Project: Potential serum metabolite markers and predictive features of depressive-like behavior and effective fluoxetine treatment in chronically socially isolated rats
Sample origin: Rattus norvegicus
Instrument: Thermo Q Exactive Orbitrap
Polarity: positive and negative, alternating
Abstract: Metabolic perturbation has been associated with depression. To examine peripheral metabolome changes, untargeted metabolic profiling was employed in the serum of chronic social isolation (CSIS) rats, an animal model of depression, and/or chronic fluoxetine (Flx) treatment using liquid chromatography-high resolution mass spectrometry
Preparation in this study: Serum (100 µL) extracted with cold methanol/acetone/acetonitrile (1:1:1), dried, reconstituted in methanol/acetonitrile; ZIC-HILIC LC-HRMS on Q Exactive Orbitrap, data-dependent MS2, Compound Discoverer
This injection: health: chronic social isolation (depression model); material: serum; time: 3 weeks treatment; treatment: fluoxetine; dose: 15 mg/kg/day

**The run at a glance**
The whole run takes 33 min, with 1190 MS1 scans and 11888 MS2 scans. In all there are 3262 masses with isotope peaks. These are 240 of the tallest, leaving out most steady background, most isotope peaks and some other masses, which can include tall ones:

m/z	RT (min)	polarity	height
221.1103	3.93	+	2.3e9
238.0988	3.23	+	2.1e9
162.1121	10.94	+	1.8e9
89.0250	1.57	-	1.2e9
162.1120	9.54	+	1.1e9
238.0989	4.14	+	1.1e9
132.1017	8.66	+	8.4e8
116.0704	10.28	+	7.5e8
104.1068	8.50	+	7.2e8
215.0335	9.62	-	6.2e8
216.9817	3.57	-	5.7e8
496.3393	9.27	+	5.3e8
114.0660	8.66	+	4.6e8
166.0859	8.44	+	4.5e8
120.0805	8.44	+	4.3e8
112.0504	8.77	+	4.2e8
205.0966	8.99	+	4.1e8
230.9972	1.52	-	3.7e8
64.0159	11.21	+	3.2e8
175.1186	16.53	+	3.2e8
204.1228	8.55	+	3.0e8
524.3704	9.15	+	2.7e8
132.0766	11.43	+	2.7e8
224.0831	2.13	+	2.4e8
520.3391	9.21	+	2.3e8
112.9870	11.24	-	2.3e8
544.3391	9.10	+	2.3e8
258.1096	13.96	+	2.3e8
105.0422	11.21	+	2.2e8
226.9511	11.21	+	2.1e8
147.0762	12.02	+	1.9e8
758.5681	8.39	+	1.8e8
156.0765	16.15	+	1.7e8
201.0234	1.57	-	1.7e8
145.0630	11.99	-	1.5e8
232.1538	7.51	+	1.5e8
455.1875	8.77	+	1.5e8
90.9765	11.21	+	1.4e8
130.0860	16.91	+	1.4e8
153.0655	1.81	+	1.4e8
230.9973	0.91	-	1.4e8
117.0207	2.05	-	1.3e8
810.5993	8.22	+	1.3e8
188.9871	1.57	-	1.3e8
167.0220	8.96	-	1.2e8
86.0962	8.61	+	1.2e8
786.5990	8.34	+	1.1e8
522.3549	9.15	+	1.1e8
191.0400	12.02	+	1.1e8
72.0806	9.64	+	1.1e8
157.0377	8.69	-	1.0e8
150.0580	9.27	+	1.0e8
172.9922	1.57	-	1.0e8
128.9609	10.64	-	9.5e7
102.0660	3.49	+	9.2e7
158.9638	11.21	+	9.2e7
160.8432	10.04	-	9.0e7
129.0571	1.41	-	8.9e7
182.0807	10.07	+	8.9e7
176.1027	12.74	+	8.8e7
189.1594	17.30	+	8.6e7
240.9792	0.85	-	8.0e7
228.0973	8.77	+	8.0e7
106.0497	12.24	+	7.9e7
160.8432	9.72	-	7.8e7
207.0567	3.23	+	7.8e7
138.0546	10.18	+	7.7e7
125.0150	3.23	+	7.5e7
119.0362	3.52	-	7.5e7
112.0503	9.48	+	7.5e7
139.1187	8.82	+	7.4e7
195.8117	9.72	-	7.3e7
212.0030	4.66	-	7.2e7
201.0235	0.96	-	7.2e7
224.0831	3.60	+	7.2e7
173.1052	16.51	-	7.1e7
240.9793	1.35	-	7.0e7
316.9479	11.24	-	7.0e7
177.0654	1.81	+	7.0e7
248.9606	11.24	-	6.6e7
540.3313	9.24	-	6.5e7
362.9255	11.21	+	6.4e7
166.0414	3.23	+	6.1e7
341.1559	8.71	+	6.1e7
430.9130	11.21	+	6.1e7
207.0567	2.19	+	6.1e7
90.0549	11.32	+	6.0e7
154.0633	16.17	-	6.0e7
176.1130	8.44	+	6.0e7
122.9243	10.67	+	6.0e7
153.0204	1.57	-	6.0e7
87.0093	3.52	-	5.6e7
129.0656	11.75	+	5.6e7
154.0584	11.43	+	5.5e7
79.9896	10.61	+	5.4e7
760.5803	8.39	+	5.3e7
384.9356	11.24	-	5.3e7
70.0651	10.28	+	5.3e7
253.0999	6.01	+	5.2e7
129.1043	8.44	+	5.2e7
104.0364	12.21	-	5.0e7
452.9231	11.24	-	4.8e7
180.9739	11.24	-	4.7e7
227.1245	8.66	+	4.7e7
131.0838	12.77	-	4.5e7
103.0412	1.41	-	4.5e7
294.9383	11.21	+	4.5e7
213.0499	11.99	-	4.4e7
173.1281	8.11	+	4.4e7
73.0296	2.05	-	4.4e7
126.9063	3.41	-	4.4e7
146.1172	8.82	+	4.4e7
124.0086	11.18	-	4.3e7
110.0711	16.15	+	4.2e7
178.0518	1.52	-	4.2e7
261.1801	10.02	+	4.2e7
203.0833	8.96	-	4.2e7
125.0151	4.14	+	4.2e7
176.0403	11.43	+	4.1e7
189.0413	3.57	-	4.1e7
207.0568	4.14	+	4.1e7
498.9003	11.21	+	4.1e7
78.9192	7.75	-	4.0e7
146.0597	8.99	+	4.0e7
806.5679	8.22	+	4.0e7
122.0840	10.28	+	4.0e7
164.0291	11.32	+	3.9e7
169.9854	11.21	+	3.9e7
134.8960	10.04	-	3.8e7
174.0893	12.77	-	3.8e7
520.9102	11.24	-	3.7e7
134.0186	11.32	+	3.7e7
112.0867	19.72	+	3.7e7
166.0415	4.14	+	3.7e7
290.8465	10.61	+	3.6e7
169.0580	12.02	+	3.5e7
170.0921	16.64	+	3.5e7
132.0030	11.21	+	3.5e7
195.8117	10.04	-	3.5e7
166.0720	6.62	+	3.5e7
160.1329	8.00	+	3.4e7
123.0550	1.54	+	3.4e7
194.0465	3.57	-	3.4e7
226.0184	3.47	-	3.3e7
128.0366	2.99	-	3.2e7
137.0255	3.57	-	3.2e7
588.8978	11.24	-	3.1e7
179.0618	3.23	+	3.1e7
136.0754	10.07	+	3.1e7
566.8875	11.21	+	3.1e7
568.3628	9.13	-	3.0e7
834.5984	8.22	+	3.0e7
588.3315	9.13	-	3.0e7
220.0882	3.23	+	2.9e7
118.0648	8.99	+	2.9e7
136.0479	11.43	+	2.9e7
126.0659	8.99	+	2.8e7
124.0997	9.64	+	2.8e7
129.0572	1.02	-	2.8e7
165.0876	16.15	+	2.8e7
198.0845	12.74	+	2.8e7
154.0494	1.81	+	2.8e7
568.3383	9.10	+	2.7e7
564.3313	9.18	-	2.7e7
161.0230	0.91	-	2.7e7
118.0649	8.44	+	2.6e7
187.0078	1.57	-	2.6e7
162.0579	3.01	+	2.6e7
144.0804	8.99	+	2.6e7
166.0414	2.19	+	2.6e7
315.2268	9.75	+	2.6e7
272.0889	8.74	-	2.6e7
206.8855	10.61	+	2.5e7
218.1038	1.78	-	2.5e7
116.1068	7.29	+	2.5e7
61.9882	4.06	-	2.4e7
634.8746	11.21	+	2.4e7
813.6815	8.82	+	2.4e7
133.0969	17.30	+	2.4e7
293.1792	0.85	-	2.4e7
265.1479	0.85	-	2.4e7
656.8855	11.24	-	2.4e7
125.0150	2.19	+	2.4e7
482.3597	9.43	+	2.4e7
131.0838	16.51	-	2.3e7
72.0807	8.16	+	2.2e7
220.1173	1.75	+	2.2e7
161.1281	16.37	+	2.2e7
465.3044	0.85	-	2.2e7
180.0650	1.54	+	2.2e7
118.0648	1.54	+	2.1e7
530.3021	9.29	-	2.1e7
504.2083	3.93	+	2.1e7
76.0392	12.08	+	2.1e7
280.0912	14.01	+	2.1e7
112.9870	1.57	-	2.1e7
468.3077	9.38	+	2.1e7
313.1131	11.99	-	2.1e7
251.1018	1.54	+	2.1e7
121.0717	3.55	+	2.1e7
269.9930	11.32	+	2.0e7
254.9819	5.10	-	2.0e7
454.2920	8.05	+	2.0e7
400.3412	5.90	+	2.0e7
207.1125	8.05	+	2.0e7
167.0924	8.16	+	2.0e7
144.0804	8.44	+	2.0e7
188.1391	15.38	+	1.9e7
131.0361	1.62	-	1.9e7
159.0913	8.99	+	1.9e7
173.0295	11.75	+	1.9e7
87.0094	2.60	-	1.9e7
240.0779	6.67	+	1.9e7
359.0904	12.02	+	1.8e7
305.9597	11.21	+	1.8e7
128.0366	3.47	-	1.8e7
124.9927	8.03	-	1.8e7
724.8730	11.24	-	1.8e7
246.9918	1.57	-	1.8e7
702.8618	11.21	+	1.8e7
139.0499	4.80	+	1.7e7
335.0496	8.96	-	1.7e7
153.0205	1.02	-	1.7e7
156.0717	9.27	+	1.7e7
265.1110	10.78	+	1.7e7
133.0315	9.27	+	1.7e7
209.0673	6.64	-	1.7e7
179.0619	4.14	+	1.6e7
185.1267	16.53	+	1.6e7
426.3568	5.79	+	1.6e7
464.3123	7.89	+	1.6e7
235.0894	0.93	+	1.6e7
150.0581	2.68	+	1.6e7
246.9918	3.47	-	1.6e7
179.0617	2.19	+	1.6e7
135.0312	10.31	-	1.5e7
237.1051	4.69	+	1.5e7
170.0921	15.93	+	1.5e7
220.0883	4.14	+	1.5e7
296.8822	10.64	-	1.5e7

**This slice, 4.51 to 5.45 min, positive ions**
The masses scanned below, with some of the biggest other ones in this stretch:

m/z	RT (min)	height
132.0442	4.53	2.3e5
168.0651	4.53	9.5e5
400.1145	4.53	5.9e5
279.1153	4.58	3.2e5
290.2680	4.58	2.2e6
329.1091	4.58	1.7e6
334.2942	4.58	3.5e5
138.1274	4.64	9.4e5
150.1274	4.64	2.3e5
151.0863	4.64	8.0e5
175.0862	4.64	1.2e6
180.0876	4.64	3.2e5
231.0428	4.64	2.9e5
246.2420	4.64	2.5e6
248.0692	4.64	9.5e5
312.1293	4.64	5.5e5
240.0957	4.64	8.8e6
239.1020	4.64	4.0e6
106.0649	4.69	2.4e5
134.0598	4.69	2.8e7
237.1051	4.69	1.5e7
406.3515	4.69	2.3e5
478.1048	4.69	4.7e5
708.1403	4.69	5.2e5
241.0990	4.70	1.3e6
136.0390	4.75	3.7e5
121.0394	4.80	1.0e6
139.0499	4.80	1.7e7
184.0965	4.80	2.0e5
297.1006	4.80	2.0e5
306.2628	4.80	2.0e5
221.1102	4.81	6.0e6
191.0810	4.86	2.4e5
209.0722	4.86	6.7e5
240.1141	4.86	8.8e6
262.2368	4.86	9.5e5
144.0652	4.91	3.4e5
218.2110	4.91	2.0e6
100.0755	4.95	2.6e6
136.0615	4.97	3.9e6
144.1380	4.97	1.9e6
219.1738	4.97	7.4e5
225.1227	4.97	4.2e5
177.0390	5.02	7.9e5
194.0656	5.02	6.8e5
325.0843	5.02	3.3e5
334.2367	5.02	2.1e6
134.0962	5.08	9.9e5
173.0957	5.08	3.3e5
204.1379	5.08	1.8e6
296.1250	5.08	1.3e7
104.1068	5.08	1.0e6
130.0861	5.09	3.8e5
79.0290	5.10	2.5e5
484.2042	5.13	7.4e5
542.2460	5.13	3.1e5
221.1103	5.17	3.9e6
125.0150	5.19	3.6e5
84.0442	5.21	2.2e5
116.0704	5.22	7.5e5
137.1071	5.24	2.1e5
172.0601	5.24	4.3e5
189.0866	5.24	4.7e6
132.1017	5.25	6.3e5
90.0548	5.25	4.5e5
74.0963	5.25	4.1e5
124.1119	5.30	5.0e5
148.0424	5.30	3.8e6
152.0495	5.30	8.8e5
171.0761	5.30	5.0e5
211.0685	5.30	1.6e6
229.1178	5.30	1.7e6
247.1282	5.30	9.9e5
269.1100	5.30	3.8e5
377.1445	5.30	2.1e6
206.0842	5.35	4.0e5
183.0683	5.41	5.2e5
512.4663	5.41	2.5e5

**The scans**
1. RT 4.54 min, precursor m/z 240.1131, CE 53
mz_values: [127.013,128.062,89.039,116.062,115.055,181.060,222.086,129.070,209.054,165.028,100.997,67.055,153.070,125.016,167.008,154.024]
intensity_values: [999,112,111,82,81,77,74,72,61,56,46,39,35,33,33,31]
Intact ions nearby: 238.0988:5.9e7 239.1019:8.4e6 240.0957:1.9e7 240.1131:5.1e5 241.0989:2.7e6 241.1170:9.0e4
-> Unknown. The spectrum may be mixed.

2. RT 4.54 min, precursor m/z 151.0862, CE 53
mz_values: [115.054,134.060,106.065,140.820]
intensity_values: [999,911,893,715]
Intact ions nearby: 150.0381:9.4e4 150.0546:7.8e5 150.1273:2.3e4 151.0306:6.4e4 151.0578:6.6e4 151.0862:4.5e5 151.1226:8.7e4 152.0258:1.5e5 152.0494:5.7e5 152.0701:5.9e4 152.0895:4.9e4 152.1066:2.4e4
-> Likely formula C8H10N2O ([M+H]+, ion C8H11N2O+).
Fragment ions:
- 134.060 C8H8NO+ (NH3 lost)
- 106.065 C7H8N+ (CH3NO lost)
Chance of each structure for C8H10N2O [M+H]+:
- NC(=O)C(N)c1ccccc1 (0.12)
- 2-ethylnicotinamide, CCc1ncccc1C(N)=O (0.03)
- not listed (0.85)

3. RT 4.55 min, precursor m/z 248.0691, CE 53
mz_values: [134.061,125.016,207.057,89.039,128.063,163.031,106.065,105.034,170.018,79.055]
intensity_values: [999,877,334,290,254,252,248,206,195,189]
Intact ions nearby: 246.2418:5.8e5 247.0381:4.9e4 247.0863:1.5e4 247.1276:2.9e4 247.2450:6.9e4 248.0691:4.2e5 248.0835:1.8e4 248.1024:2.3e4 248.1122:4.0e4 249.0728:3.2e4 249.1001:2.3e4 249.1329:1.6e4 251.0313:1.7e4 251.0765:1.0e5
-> No confident match or formula.

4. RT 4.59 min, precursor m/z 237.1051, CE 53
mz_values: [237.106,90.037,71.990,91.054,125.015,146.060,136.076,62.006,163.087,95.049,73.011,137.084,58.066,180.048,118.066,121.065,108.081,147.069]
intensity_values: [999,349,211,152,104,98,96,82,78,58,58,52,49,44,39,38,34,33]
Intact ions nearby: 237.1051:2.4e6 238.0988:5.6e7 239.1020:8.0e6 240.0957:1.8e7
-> [M+H]+ of C12H16N2OS; a weak lead is 4-(5,6-dihydro-4H-1,3-thiazin-2-ylamino)-3,5-dimethylphenol, Cc1cc(O)cc(C)c1NC1=NCCCS1 or something close to it.
Fragment ions:
- 237.106 precursor
- 180.048 C9H10NOS+ (C3H7N lost)
- 163.087 C9H11N2O+ (C3H6S lost)
- 146.060 C9H8NO+ (C3H9NS lost)
- 137.084 C8H11NO+•
- 136.076 C8H10NO+ (C4H7NS lost)
- 121.065 C8H9O+ (C4H8N2S lost)
- 118.066 C8H8N+ (C4H9NOS lost)
- 108.081 C7H10N+ (C5H7NOS lost)
- 95.049 C6H7O+ (C6H10N2S lost)
- 91.054 C7H7+ (C5H10N2OS lost)
- 90.037 C3H8NS+ (C9H9NO lost)
- 73.011 C3H5S+ (C9H12N2O lost)
- 71.990 C2H2NS+ (C10H15NO lost)
- 62.006 CH4NS+ (C11H13NO lost)
- 58.066 C3H8N+ (C9H9NOS lost)
Chance of each structure for C12H16N2OS [M+H]+:
- 4-(5,6-dihydro-4H-1,3-thiazin-2-ylamino)-3,5-dimethylphenol, Cc1cc(O)cc(C)c1NC1=NCCCS1 (0.41)
- 3-(5,6-dihydro-4H-1,3-thiazin-2-ylamino)-2,4-dimethylphenol, Cc1ccc(O)c(C)c1NC1=NCCCS1 (0.14)
- not listed (0.45)

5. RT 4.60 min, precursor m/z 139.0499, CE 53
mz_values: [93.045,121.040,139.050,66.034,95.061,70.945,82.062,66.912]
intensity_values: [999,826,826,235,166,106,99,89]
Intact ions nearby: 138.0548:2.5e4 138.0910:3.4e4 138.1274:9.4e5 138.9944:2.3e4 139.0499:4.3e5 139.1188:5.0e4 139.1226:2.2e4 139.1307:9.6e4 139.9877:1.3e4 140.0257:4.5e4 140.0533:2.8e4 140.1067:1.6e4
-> Tentatively Urocanic acid, O=C(O)C=Cc1cnc[nH]1 (C6H6N2O2, [M+H]+). Class: Azoles.
Fragment ions:
- 139.050 precursor
- 121.040 C6H5N2O+ (H2O lost)
- 95.061 C5H7N2+ (CO2 lost)
- 93.045 C5H5N2+ (CH2O2 lost)
- 66.034 C4H4N+ (C2H3NO2 lost)
Chance of each structure for C6H6N2O2 [M+H]+:
- Urocanic acid, O=C(O)C=Cc1cnc[nH]1 (0.61)
- not listed (0.39)

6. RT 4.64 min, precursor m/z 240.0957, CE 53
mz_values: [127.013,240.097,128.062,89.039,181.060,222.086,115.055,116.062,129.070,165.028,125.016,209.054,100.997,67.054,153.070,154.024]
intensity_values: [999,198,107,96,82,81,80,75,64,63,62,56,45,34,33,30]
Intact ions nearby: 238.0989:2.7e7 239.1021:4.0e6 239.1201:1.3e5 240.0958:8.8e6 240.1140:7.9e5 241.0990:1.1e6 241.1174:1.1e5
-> The ion is C13H17ClNO+. The selected precursor is its M+2 isotope peak.

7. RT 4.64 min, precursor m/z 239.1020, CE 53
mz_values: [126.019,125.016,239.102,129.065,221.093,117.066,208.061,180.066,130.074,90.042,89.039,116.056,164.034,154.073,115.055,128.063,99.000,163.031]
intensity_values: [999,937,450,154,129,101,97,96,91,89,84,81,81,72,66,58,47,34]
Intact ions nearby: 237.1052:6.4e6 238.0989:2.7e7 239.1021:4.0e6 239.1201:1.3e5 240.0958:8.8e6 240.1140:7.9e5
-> The ion is C13H17ClNO+. The selected precursor is its M+1 isotope peak.

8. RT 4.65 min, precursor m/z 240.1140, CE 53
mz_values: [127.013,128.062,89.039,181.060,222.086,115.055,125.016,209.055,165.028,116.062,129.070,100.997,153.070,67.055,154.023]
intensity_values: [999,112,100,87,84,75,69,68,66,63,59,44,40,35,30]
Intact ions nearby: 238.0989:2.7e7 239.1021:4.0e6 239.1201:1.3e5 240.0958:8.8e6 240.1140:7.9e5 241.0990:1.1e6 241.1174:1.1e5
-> Unknown. The spectrum may be mixed.

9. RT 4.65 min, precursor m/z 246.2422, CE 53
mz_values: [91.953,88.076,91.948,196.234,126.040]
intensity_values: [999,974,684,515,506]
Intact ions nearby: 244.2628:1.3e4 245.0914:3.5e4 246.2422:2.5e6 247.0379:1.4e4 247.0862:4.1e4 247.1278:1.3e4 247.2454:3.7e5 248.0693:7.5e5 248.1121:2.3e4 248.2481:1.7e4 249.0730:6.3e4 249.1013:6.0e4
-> The ion is C14H32NO2+. Some main peaks are unassigned, so the spectrum may be mixed.

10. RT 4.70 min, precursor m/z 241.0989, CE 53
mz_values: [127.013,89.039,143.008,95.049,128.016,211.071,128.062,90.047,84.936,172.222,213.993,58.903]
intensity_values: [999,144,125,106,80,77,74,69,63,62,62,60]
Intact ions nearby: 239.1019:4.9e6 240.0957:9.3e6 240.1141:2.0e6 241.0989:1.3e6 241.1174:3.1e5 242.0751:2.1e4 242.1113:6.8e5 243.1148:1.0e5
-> No confident match or formula.

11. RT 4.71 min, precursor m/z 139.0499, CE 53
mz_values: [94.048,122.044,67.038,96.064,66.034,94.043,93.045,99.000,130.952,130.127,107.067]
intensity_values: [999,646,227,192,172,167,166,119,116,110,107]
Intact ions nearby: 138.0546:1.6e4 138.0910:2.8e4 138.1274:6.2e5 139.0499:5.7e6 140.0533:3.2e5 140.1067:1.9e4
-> Likely formula C6H6N2O2 ([M+H]+, ion C6H7N2O2+). Some main peaks are unassigned, so the spectrum may be mixed.

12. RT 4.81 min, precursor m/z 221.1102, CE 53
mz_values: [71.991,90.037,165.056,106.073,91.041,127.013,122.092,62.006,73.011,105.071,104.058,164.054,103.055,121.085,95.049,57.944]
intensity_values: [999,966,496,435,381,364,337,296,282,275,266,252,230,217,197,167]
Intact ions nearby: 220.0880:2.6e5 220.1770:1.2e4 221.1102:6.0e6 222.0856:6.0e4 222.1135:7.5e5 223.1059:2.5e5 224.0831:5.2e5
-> [M+H]+ of C12H16N2S, probably Xylazine, Cc1cccc(C)c1NC1=NCCCS1. Class: Benzene and substituted derivatives.
Fragment ions:
- 164.054 C9H10NS+ (C3H7N lost)
- 105.071 C8H9+ (C4H8N2S lost)
- 103.055 C8H7+ (C4H10N2S lost)
- 90.037 C3H8NS+ (C9H9N lost)
- 73.011 C3H5S+ (C9H12N2 lost)
- 71.991 C2H2NS+ (C10H15N lost)
- 62.006 CH4NS+ (C11H13N lost)
Chance of each structure for C12H16N2S [M+H]+:
- Xylazine, Cc1cccc(C)c1NC1=NCCCS1 (0.88)
- not listed (0.12)

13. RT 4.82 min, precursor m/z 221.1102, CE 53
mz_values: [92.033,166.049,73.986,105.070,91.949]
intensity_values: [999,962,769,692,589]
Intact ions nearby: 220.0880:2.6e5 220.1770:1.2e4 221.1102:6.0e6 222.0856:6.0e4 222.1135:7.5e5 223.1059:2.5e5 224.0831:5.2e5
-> The ion is C12H17N2S+. A better scan would help confirm this. Some main peaks are unassigned, so the spectrum may be mixed.

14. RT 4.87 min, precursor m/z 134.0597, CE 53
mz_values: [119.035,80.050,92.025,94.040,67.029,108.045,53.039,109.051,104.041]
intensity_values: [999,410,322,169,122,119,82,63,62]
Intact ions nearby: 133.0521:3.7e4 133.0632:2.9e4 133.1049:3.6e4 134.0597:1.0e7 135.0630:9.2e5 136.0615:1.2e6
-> This mass peaks at the same time as that of scan 2, and the two masses fit one molecule, C8H10N2O, as [M+H]+ there and [M+H-NH3]+ here. So this ion is probably C8H8NO+.

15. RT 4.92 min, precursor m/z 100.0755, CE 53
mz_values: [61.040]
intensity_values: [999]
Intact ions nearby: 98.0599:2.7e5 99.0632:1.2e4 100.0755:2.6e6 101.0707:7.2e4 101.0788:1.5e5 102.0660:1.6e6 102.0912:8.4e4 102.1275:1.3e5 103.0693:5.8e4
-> Best ion formula, uncertain: C5H10NO+. A better scan would help confirm this. Some main peaks are unassigned, so the spectrum may be mixed.

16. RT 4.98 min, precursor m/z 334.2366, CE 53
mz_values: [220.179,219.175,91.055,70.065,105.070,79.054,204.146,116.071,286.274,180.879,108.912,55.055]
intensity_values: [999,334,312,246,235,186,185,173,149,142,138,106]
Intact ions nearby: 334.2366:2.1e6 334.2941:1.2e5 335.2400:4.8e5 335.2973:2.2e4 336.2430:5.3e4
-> Likely formula C20H31NO3 ([M+H]+, ion C20H32NO3+). Some main peaks are unassigned, so the spectrum may be mixed.

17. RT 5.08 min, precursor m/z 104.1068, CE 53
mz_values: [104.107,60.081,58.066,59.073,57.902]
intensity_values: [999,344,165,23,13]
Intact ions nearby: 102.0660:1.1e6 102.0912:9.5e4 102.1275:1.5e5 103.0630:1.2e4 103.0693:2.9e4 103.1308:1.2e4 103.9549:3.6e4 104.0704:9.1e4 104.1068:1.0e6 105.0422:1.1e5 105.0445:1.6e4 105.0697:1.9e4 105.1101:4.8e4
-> [M]+ of C5H14NO; a weak lead is Choline, C[N+](C)(C)CCO or something close to it. Class: Organonitrogen compounds.
Fragment ions:
- 104.107 precursor
- 60.081 C3H10N+ (C2H4O lost)
- 58.066 C3H8N+ (C2H6O lost)
Chance of each structure for C5H14NO [M]+:
- Choline, C[N+](C)(C)CCO (0.47)
- not listed (0.53)

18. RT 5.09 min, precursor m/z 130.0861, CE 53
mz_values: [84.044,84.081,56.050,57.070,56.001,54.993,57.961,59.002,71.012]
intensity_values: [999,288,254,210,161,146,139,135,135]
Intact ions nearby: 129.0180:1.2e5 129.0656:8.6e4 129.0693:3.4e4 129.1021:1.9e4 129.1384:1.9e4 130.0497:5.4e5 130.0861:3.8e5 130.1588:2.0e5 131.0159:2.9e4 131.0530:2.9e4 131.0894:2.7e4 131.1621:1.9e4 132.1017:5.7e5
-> Tentatively Pipecolic acid, O=C(O)C1CCCCN1 (C6H11NO2, [M+H]+). Class: Carboxylic acids and derivatives. The spectrum may be mixed.
Fragment ions:
- 84.081 C5H10N+ (CH2O2 lost)
- 84.044 C4H6NO+ (C2H6O lost)
- 71.012 C3H3O2+ (C3H9N lost)
- 57.070 C4H9+ (C2H3NO2 lost)
- 56.050 C3H6N+ (C3H6O2 lost)
Chance of each structure for C6H11NO2 [M+H]+:
- Pipecolic acid, O=C(O)C1CCCCN1 (0.61)
- not listed (0.39)

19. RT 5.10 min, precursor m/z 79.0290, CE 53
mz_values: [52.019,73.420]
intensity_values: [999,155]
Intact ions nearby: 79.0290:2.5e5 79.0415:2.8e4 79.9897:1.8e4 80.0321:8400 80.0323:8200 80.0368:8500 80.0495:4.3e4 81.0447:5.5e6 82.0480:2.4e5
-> Likely formula C4H2N2 ([M+H]+, ion C4H3N2+). A better scan would help confirm this.
Fragment ions:
- 52.019 C3H2N+ (HCN lost)
Chance of each structure for C4H2N2 [M+H]+:
- fumaronitrile, N#CC=CC#N (0.37)
- not listed (0.63)

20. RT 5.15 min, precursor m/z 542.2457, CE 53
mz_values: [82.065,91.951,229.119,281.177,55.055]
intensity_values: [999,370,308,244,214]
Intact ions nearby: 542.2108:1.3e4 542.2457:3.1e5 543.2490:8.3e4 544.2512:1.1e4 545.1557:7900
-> Not annotated.

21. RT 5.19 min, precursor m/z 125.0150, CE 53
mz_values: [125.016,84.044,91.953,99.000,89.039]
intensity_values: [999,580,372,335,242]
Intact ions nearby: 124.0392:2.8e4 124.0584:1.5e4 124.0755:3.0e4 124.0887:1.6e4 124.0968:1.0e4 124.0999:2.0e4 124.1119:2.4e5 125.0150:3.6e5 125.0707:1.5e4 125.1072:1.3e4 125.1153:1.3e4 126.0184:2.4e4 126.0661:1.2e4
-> Best ion formula, uncertain: C7H6Cl+.

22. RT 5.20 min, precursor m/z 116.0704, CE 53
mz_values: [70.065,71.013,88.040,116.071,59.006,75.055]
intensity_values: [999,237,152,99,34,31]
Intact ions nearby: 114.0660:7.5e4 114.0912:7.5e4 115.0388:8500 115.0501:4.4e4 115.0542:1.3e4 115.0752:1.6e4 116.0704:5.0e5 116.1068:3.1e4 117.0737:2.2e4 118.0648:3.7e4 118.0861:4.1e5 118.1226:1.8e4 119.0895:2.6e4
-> Likely formula C5H9NO2 ([M+H]+, ion C5H10NO2+). Class: Carboxylic acids and derivatives.
Fragment ions:
- 116.071 precursor
- 88.040 C3H6NO2+ (C2H4 lost)
- 71.013 C3H3O2+ (C2H7N lost)
- 70.065 C4H8N+ (CH2O2 lost)
Chance of each structure for C5H9NO2 [M+H]+:
- Proline, O=C(O)C1CCCN1 (0.41)
- not listed (0.59)

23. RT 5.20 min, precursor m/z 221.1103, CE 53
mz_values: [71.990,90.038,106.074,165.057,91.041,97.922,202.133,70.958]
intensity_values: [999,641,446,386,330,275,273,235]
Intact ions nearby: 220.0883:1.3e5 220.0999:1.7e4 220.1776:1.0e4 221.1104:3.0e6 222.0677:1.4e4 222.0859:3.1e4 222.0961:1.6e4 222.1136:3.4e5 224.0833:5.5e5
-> Best ion formula, uncertain: C12H17N2S+. A better scan would help confirm this.

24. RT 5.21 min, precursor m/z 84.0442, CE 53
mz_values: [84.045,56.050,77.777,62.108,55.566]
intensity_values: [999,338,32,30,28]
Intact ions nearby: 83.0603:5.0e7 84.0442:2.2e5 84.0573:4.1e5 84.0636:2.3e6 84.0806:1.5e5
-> The ion is C4H6NO+. A better scan would help confirm this. The spectrum may be mixed.
Fragment ions:
- 84.045 precursor
- 56.050 C3H6N+ (CO lost)

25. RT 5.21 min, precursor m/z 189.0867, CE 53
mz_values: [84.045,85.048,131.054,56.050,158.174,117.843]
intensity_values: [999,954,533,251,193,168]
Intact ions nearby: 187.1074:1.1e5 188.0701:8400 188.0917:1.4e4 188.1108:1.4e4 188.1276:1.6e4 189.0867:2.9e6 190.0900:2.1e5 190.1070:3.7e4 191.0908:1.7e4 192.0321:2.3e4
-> Tentatively Aceglutamide, CC(=O)NC(CCC(N)=O)C(=O)O (C7H12N2O4, [M+H]+).

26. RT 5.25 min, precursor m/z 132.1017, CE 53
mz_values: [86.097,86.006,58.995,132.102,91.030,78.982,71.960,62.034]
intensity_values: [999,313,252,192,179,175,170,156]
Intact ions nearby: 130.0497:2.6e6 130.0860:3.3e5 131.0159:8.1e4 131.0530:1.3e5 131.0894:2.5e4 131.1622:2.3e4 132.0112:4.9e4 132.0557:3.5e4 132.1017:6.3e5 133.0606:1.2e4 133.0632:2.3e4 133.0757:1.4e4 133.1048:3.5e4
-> Likely formula C6H13NO2 ([M+H]+, ion C6H14NO2+). Some main peaks are unassigned, so the spectrum may be mixed.

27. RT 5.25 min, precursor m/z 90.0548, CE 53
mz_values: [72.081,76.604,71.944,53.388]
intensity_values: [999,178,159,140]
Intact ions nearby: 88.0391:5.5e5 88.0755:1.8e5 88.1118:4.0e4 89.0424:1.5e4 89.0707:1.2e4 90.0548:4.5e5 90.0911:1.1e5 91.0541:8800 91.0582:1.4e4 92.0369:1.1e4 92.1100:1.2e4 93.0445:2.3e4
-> The ion is C3H8NO2+. Some main peaks are unassigned, so the spectrum may be mixed.

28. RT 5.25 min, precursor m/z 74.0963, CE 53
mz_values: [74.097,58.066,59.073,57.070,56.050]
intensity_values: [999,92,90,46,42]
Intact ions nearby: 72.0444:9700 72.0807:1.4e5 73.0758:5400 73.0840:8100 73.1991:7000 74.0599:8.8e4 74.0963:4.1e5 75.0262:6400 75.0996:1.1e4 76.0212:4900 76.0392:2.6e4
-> The ion is C4H12N+. Class: Organonitrogen compounds.
Fragment ions:
- 74.097 precursor
- 58.066 C3H8N+ (CH4 lost)
- 57.070 C4H9+ (NH3 lost)

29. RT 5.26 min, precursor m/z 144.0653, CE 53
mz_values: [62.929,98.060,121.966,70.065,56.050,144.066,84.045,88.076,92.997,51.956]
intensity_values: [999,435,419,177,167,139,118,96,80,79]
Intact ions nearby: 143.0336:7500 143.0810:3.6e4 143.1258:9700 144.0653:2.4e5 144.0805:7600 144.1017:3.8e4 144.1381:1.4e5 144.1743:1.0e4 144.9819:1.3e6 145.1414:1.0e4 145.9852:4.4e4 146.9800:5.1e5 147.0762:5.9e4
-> Best ion formula, uncertain: C6H10NO3+.

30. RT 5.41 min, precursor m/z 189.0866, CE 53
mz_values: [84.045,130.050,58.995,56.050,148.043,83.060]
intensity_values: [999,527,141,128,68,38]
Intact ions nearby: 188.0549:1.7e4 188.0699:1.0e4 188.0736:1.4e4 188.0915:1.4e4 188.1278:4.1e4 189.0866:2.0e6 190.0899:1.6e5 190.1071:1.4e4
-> [M+H]+ of C7H12N2O4; a weak lead is Aceglutamide, CC(=O)NC(CCC(N)=O)C(=O)O or something close to it. Class: Carboxylic acids and derivatives.
Fragment ions:
- 130.050 C5H8NO3+ (C2H5NO lost)
- 84.045 C4H6NO+ (C3H7NO3 lost)
- 56.050 C3H6N+ (C4H7NO4 lost)
Chance of each structure for C7H12N2O4 [M+H]+:
- Aceglutamide, CC(=O)NC(CCC(N)=O)C(=O)O (0.48)
- not listed (0.52)

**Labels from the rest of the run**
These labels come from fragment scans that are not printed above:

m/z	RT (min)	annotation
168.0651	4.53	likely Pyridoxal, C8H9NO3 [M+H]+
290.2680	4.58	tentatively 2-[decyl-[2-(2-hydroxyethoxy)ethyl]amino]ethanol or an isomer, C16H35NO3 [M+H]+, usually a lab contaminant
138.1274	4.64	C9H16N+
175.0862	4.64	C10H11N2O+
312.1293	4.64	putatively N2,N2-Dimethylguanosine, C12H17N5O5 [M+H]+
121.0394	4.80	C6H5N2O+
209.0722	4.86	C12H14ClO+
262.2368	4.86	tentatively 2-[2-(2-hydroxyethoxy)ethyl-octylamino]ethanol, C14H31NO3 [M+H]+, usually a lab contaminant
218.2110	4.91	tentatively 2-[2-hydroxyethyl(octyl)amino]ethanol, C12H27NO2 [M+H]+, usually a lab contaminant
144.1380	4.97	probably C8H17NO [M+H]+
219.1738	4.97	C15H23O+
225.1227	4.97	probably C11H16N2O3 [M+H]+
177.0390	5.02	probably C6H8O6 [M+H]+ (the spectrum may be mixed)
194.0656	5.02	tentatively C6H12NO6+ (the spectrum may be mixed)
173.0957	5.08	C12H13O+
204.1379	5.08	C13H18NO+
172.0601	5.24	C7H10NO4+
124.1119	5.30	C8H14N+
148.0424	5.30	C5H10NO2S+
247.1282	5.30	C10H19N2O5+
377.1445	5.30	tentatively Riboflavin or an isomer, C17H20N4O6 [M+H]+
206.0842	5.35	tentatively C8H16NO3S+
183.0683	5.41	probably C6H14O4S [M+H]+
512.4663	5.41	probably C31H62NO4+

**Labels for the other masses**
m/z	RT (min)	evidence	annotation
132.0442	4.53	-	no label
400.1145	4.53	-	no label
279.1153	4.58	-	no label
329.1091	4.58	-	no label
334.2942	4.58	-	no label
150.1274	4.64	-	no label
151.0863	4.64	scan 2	probably C8H10N2O [M+H]+
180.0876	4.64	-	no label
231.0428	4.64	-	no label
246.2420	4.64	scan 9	probably C14H32NO2+ (the spectrum may be mixed)
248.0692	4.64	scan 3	no label
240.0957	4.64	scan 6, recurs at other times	perhaps an isotope peak of C13H17ClNO+ (perhaps background, or a peak's tail)
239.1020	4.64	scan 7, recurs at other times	perhaps an isotope peak of C13H17ClNO+ (perhaps background, or a peak's tail)
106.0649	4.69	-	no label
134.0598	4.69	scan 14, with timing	probably [M+H-NH3]+ of the molecule that gives 151.0863 (C8H10N2O)
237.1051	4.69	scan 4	tentatively 4-(5,6-dihydro-4H-1,3-thiazin-2-ylamino)-3,5-dimethylphenol or an isomer, C12H16N2OS [M+H]+
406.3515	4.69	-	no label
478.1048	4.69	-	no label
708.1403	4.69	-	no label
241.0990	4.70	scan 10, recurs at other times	no label (perhaps background, or a peak's tail)
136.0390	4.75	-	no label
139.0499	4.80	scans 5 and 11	tentatively Urocanic acid, C6H6N2O2 [M+H]+
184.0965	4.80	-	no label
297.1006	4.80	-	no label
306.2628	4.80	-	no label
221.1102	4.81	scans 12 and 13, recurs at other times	likely Xylazine, C12H16N2S [M+H]+ (perhaps background, or a peak's tail)
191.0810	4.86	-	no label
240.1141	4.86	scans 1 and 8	no label
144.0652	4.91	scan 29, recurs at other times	tentatively C6H10NO3+ (perhaps background, or a peak's tail)
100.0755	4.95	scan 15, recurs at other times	tentatively C5H10NO+ (the spectrum may be mixed) (perhaps background, or a peak's tail)
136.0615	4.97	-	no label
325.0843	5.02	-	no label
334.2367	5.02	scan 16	probably C20H31NO3 [M+H]+ (the spectrum may be mixed)
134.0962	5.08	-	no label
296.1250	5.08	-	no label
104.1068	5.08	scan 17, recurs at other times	tentatively Choline or an isomer, C5H14NO [M]+ (perhaps background, or a peak's tail)
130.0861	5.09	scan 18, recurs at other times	tentatively Pipecolic acid, C6H11NO2 [M+H]+ (the spectrum may be mixed) (perhaps background, or a peak's tail)
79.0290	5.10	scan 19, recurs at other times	probably C4H2N2 [M+H]+ (perhaps background, or a peak's tail)
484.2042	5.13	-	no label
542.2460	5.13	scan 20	no label
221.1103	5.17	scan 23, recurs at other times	tentatively C12H17N2S+ (perhaps background, or a peak's tail)
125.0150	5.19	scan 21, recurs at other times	tentatively C7H6Cl+ (perhaps background, or a peak's tail)
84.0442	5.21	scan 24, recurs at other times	probably C4H6NO+ (the spectrum may be mixed) (perhaps background, or a peak's tail)
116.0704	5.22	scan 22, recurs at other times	probably C5H9NO2 [M+H]+ (perhaps background, or a peak's tail)
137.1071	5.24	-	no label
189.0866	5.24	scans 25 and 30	tentatively Aceglutamide, C7H12N2O4 [M+H]+
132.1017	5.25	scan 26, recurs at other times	probably C6H13NO2 [M+H]+ (the spectrum may be mixed) (perhaps background, or a peak's tail)
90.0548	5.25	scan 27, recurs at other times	probably C3H8NO2+ (the spectrum may be mixed) (perhaps background, or a peak's tail)
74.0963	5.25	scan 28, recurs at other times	C4H12N+ (perhaps background, or a peak's tail)
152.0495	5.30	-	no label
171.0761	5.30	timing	probably [M+H-H2O]+ of the molecule that gives 189.0866 (tentatively Aceglutamide)
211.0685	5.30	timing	probably [M+Na]+ of the molecule that gives 189.0866 (tentatively Aceglutamide)
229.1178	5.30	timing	probably [M+H-H2O]+ of the molecule that gives 247.1282 (C10H18N2O5)
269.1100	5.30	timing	probably [M+Na]+ of the molecule that gives 247.1282 (C10H18N2O5)

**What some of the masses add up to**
- At 4.64 min, 2 masses probably come from one molecule, C8H10N2O: 151.0863 [M+H]+ and 134.0598 [M+H-NH3]+.
- At 5.24 min, 3 masses probably come from one molecule, tentatively Aceglutamide (C7H12N2O4): 189.0866 [M+H]+, 211.0685 [M+Na]+ and 171.0761 [M+H-H2O]+.
- At 5.30 min, 3 masses probably come from one molecule, C10H18N2O5: 247.1282 [M+H]+, 269.1100 [M+Na]+ and 229.1178 [M+H-H2O]+.